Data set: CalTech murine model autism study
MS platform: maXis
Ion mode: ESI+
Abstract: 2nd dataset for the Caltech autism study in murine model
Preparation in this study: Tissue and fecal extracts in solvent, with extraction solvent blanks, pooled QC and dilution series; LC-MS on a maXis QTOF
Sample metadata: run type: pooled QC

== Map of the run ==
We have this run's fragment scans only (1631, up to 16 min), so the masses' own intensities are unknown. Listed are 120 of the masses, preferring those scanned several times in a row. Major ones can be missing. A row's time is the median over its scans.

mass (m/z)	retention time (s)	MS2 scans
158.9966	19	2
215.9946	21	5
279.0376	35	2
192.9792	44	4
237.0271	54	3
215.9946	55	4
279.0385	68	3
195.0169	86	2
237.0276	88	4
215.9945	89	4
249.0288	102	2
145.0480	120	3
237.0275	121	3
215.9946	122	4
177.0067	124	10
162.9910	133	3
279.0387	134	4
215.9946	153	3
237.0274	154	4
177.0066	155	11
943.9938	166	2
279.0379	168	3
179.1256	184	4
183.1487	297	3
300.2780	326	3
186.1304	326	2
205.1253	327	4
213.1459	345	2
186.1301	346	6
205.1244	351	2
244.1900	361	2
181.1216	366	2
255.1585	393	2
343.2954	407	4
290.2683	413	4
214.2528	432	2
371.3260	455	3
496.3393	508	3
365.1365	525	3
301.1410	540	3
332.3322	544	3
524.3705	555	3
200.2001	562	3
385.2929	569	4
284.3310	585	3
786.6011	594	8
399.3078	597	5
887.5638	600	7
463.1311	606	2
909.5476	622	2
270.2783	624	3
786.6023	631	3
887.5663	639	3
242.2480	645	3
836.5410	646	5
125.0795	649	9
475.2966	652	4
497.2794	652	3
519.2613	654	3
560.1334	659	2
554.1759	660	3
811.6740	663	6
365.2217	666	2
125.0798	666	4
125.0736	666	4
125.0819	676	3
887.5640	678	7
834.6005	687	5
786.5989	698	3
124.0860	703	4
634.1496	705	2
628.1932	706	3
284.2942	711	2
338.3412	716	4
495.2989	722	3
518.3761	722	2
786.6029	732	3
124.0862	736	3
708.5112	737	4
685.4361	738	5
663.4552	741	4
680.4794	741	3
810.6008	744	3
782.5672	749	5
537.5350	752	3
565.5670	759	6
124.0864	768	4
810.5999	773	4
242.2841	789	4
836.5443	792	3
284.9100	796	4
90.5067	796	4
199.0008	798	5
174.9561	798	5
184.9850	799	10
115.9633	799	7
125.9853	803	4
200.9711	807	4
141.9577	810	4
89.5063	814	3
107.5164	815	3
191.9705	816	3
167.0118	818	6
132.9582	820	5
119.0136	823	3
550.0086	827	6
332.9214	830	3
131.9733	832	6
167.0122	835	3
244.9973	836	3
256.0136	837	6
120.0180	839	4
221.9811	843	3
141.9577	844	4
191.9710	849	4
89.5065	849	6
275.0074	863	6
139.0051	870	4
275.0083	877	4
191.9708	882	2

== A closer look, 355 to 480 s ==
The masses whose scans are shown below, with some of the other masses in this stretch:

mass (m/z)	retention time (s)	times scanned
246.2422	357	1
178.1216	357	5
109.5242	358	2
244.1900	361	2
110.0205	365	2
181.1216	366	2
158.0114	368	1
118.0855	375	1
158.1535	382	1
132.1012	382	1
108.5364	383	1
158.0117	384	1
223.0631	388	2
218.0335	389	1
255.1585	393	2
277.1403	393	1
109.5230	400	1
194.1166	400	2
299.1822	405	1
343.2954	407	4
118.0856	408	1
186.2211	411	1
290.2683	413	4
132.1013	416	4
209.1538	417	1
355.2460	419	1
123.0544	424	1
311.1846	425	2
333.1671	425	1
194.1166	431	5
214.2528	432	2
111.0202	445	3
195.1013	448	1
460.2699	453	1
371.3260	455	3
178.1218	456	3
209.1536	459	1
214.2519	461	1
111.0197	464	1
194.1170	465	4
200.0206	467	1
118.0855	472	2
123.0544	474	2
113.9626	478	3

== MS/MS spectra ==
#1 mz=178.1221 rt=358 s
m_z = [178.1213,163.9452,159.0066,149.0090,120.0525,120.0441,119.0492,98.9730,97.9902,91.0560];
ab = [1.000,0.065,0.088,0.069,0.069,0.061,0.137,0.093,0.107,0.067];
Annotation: Ion formula probably C11H16NO+.

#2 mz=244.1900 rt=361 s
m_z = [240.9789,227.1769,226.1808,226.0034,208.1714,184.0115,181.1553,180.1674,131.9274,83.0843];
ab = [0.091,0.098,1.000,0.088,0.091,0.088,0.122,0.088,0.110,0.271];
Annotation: C13H26NO3+; most likely C13H25NO3 as [M+H]+. No structure assigned.
Peaks: 83.0843 C6H11+ (C7H15NO3 lost); 226.1808 C13H24NO2+ (H2O lost)

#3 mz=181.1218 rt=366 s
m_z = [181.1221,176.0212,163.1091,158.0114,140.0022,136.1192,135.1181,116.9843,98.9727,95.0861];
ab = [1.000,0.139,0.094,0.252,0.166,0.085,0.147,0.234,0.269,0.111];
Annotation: C11H17O2+; most likely C11H16O2 as [M+H]+. No structure assigned.

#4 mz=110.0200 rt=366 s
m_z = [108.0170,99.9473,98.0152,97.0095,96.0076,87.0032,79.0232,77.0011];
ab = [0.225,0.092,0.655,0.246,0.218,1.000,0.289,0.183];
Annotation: Likely inorganic or metal-containing ion. A better scan would help confirm this.

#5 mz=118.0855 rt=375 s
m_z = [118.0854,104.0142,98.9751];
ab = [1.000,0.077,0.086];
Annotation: Ion formula probably C5H12NO2+. A better scan would help confirm this.

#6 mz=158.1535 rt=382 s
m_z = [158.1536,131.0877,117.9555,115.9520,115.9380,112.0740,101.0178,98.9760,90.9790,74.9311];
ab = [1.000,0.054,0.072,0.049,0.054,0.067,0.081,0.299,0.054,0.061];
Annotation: Ion formula probably C9H20NO+. A better scan would help confirm this.

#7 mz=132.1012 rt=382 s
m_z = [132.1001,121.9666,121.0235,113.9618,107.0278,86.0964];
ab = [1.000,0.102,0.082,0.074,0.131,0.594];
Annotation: Losses from the precursor: CH2O2 to 86.0964. Ranked ion formulas (unconfirmed): C6H14NO2+ 0.17. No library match.

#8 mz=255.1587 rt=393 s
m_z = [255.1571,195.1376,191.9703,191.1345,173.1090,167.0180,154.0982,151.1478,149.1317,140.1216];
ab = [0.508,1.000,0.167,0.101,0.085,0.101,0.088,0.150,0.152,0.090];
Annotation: Ion formula probably C14H23O4+.
Peaks: 149.1317 C11H17+ (C3H6O4 lost); 151.1478 C11H19+ (C3H4O4 lost); 195.1376 C12H19O2+ (C2H4O2 lost); 255.1571 precursor

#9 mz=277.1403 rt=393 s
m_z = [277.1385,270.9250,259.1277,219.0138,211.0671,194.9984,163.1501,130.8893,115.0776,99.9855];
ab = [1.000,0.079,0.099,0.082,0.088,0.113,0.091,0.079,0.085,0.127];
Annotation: Ion formula probably C14H22NaO4+. Another ion of the same compound would help confirm this.

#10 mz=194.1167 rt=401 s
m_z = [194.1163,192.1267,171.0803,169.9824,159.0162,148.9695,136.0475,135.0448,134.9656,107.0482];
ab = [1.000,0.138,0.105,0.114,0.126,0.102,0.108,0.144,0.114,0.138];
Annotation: Ion formula probably C11H16NO2+.

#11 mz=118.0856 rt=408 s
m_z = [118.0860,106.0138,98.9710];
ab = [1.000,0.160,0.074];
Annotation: Ion formula probably C5H12NO2+. A better scan would help confirm this.

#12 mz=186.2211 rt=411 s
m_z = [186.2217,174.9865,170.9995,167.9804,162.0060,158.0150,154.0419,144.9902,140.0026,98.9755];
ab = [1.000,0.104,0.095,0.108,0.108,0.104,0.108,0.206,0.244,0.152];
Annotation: Ion formula probably C12H28N+. Much of the strong signal is not assigned to this ion.

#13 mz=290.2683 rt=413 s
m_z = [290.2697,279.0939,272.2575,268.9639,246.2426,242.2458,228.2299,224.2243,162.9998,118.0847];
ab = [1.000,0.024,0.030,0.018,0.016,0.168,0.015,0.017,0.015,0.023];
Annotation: C16H36NO3+; most likely C16H35NO3 as [M+H]+. No structure assigned.
Peaks: 118.0847 C5H12NO2+ (C11H24O lost); 228.2299 C14H30NO+ (C2H6O2 lost); 242.2458 C15H32NO+ (CH4O2 lost); 246.2426 C14H32NO2+ (C2H4O lost); 272.2575 C16H34NO2+ (H2O lost); 290.2697 precursor

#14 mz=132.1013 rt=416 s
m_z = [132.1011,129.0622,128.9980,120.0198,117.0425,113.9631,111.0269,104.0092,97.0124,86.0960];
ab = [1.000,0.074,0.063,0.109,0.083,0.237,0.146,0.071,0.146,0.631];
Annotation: The ion is C6H14NO2+. A better scan would help confirm this.

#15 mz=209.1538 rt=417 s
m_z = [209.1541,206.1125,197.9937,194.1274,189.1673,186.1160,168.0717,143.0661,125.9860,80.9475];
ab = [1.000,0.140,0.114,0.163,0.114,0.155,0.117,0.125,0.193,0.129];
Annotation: Ion formula probably C13H21O2+. Much of the strong signal is not assigned to this ion.

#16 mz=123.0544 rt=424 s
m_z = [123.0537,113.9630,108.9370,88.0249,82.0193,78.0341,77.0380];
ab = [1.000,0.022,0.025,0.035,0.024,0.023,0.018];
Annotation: Ion formula probably C6H7N2O+. A better scan would help confirm this.

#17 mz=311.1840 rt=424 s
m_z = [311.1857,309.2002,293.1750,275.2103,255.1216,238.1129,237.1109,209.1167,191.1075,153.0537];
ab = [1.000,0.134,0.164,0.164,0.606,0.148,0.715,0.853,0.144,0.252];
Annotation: Ion formula probably C17H27O5+. A better scan would help confirm this.
Peaks: 153.0537 C8H9O3+ (C9H18O2 lost); 191.1075 C12H15O2+ (C5H12O3 lost); 209.1167 C12H17O3+ (C5H10O2 lost); 237.1109 C13H17O4+ (C4H10O lost); 255.1216 C13H19O5+ (C4H8 lost); 293.1750 C17H25O4+ (H2O lost); 311.1857 precursor

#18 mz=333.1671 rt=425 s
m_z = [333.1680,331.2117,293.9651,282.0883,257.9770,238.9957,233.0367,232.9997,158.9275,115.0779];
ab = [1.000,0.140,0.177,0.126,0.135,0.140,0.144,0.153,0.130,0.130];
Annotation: Ion formula probably C17H26NaO5+. Another ion of the same compound would help confirm this. Much of the strong signal is not assigned to this ion.

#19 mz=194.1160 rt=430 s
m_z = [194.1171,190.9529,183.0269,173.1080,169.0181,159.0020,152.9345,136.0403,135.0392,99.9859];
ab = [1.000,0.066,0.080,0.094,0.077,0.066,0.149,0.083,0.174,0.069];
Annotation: Ion formula probably C11H16NO2+. A better scan would help confirm this.

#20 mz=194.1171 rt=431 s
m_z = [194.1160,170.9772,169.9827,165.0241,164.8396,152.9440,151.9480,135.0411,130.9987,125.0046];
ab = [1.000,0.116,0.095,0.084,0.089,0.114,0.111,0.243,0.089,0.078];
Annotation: Ion formula probably C11H16NO2+. A better scan would help confirm this.

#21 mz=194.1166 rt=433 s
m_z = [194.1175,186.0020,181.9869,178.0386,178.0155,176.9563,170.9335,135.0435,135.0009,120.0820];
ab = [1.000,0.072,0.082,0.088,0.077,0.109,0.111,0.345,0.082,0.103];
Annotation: Ion formula probably C11H16NO2+. A better scan would help confirm this.

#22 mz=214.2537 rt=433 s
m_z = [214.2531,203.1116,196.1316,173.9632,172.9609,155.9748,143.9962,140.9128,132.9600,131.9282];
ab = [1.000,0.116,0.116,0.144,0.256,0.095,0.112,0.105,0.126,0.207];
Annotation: Ion formula probably C14H32N+. A better scan would help confirm this. Much of the strong signal is not assigned to this ion.

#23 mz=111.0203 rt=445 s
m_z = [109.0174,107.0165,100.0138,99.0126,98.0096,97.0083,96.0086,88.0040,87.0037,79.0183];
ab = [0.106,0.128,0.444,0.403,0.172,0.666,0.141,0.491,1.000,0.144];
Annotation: No formula scored well. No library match.

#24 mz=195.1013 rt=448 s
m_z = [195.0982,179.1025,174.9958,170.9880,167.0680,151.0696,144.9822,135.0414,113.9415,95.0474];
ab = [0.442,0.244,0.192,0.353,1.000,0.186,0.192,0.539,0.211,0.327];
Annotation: Ion formula probably C11H15O3+.

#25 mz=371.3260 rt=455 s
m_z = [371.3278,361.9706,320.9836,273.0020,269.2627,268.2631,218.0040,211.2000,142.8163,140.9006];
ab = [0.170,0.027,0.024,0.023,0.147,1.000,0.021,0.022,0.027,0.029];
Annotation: Ion formula probably C21H43N2O3+. A better scan would help confirm this.
Peaks: 268.2631 C17H34NO+ (C4H9NO2 lost); 371.3278 precursor

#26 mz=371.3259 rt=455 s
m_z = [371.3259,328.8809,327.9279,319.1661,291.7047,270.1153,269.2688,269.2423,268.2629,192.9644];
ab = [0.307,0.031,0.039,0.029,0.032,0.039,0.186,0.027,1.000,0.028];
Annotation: Ion formula probably C21H43N2O3+. A better scan would help confirm this.
Peaks: 268.2629 C17H34NO+ (C4H9NO2 lost); 371.3259 precursor

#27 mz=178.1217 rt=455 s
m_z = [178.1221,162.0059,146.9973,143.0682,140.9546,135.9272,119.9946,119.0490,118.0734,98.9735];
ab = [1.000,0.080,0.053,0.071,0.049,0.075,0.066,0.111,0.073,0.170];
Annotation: The ion is C11H16NO+. A better scan would help confirm this.

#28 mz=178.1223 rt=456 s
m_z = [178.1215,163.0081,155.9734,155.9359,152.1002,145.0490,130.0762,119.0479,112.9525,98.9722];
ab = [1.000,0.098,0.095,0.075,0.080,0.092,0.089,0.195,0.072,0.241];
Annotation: The ion is C11H16NO+. A better scan would help confirm this.

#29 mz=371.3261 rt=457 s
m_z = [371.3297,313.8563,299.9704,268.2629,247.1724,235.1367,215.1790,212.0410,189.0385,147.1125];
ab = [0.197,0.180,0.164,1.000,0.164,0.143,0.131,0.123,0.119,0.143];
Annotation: Ion formula probably C21H43N2O3+. A better scan would help confirm this. Much of the strong signal is not assigned to this ion.

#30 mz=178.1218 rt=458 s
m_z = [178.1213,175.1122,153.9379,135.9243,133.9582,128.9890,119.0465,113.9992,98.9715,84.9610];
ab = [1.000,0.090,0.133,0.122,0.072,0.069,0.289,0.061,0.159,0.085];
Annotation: The ion is C11H16NO+. A better scan would help confirm this.

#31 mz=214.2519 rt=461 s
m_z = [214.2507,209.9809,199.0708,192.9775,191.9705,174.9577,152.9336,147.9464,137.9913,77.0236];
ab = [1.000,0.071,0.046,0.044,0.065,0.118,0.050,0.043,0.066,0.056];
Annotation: Ion formula probably C14H32N+. A better scan would help confirm this.

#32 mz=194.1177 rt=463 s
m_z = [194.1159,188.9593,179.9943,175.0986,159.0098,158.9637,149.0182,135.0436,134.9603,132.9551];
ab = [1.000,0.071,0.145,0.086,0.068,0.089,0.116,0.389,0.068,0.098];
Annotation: C11H16NO2+; most likely C11H15NO2 as [M+H]+. No structure assigned.

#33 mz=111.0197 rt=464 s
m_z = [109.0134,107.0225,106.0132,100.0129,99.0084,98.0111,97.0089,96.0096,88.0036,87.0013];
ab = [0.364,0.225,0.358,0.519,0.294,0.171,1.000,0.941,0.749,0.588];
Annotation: No formula scored well. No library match.

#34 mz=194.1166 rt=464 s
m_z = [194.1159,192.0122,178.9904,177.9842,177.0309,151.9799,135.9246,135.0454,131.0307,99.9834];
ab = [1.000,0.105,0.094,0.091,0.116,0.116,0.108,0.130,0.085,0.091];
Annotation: Ion formula probably C11H16NO2+. A better scan would help confirm this.

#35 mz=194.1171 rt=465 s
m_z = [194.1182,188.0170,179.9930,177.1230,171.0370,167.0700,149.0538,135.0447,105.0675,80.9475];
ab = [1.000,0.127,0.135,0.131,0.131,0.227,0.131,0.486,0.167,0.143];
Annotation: Ion formula probably C11H16NO2+.

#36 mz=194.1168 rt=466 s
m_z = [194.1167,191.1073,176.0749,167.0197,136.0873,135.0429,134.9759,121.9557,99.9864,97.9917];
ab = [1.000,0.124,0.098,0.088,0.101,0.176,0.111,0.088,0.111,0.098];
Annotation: The ion is C11H16NO2+. A better scan would help confirm this.

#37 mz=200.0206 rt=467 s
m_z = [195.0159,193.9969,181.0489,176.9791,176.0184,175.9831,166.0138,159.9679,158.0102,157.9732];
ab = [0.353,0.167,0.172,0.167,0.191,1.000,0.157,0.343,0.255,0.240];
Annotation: Losses from the precursor: C2H2O to 158.0102, C3H6 to 157.9732. No formula scored well. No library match.

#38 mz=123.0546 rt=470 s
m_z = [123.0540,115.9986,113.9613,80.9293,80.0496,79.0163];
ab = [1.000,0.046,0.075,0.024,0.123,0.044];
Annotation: C6H7N2O+; most likely C6H6N2O as [M+H]+. No structure assigned.

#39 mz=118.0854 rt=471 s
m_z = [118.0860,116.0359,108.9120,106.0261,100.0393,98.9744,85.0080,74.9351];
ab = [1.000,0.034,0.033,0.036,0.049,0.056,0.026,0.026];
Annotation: Ion formula probably C5H12NO2+. A better scan would help confirm this.

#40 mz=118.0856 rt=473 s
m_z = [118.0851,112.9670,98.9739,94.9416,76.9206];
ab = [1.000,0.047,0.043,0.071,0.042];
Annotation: Ion formula probably C5H12NO2+. A better scan would help confirm this.

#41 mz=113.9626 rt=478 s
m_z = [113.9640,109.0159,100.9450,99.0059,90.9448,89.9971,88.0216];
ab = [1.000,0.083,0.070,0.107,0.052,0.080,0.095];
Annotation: Reads as iron adduct ion (FeC2H4NO+). A better scan would help confirm this.

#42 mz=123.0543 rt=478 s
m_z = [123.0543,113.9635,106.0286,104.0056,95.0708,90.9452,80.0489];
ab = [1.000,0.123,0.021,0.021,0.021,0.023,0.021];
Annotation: The ion is C6H7N2O+. A better scan would help confirm this.

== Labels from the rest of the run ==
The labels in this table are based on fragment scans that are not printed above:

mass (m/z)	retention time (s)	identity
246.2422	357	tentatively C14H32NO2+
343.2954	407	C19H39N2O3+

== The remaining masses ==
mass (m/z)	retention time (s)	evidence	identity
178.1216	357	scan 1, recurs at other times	tentatively C11H16NO+ (perhaps background, or a peak's tail)
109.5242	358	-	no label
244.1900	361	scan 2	probably C13H25NO3 [M+H]+
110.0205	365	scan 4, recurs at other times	probably an inorganic or metal-containing ion (perhaps background, or a peak's tail)
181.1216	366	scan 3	probably C11H16O2 [M+H]+
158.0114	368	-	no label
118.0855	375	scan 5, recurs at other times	tentatively C5H12NO2+ (perhaps background, or a peak's tail)
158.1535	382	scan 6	tentatively C9H20NO+
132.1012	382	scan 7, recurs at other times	no label (perhaps background, or a peak's tail)
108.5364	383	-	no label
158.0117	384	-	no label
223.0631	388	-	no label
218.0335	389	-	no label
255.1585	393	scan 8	tentatively C14H23O4+
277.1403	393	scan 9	tentatively C14H22NaO4+
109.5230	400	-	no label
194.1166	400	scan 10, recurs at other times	tentatively C11H16NO2+ (perhaps background, or a peak's tail)
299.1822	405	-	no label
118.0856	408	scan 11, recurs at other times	tentatively C5H12NO2+ (perhaps background, or a peak's tail)
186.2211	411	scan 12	tentatively C12H28N+ (the spectrum may be mixed)
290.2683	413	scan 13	probably C16H35NO3 [M+H]+
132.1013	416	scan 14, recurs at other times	probably C6H14NO2+ (perhaps background, or a peak's tail)
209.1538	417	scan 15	tentatively C13H21O2+ (the spectrum may be mixed)
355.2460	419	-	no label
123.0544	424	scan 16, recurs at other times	tentatively C6H7N2O+ (perhaps background, or a peak's tail)
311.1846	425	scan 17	tentatively C17H27O5+
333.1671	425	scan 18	tentatively C17H26NaO5+ (the spectrum may be mixed)
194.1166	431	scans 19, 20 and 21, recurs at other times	tentatively C11H16NO2+ (perhaps background, or a peak's tail)
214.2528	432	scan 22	tentatively C14H32N+ (the spectrum may be mixed)
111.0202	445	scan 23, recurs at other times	no label (perhaps background, or a peak's tail)
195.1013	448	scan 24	tentatively C11H15O3+
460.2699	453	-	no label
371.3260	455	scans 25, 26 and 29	tentatively C21H43N2O3+
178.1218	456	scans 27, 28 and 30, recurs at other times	probably C11H16NO+ (perhaps background, or a peak's tail)
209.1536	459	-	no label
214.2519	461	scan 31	tentatively C14H32N+
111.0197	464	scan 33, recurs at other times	no label (perhaps background, or a peak's tail)
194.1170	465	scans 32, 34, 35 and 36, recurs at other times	probably C11H15NO2 [M+H]+ (perhaps background, or a peak's tail)
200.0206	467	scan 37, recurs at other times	no label (perhaps background, or a peak's tail)
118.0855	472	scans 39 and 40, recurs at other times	tentatively C5H12NO2+ (perhaps background, or a peak's tail)
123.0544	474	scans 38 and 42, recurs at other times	probably C6H6N2O [M+H]+ (perhaps background, or a peak's tail)
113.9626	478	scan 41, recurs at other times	probably an iron adduct ion (perhaps background, or a peak's tail)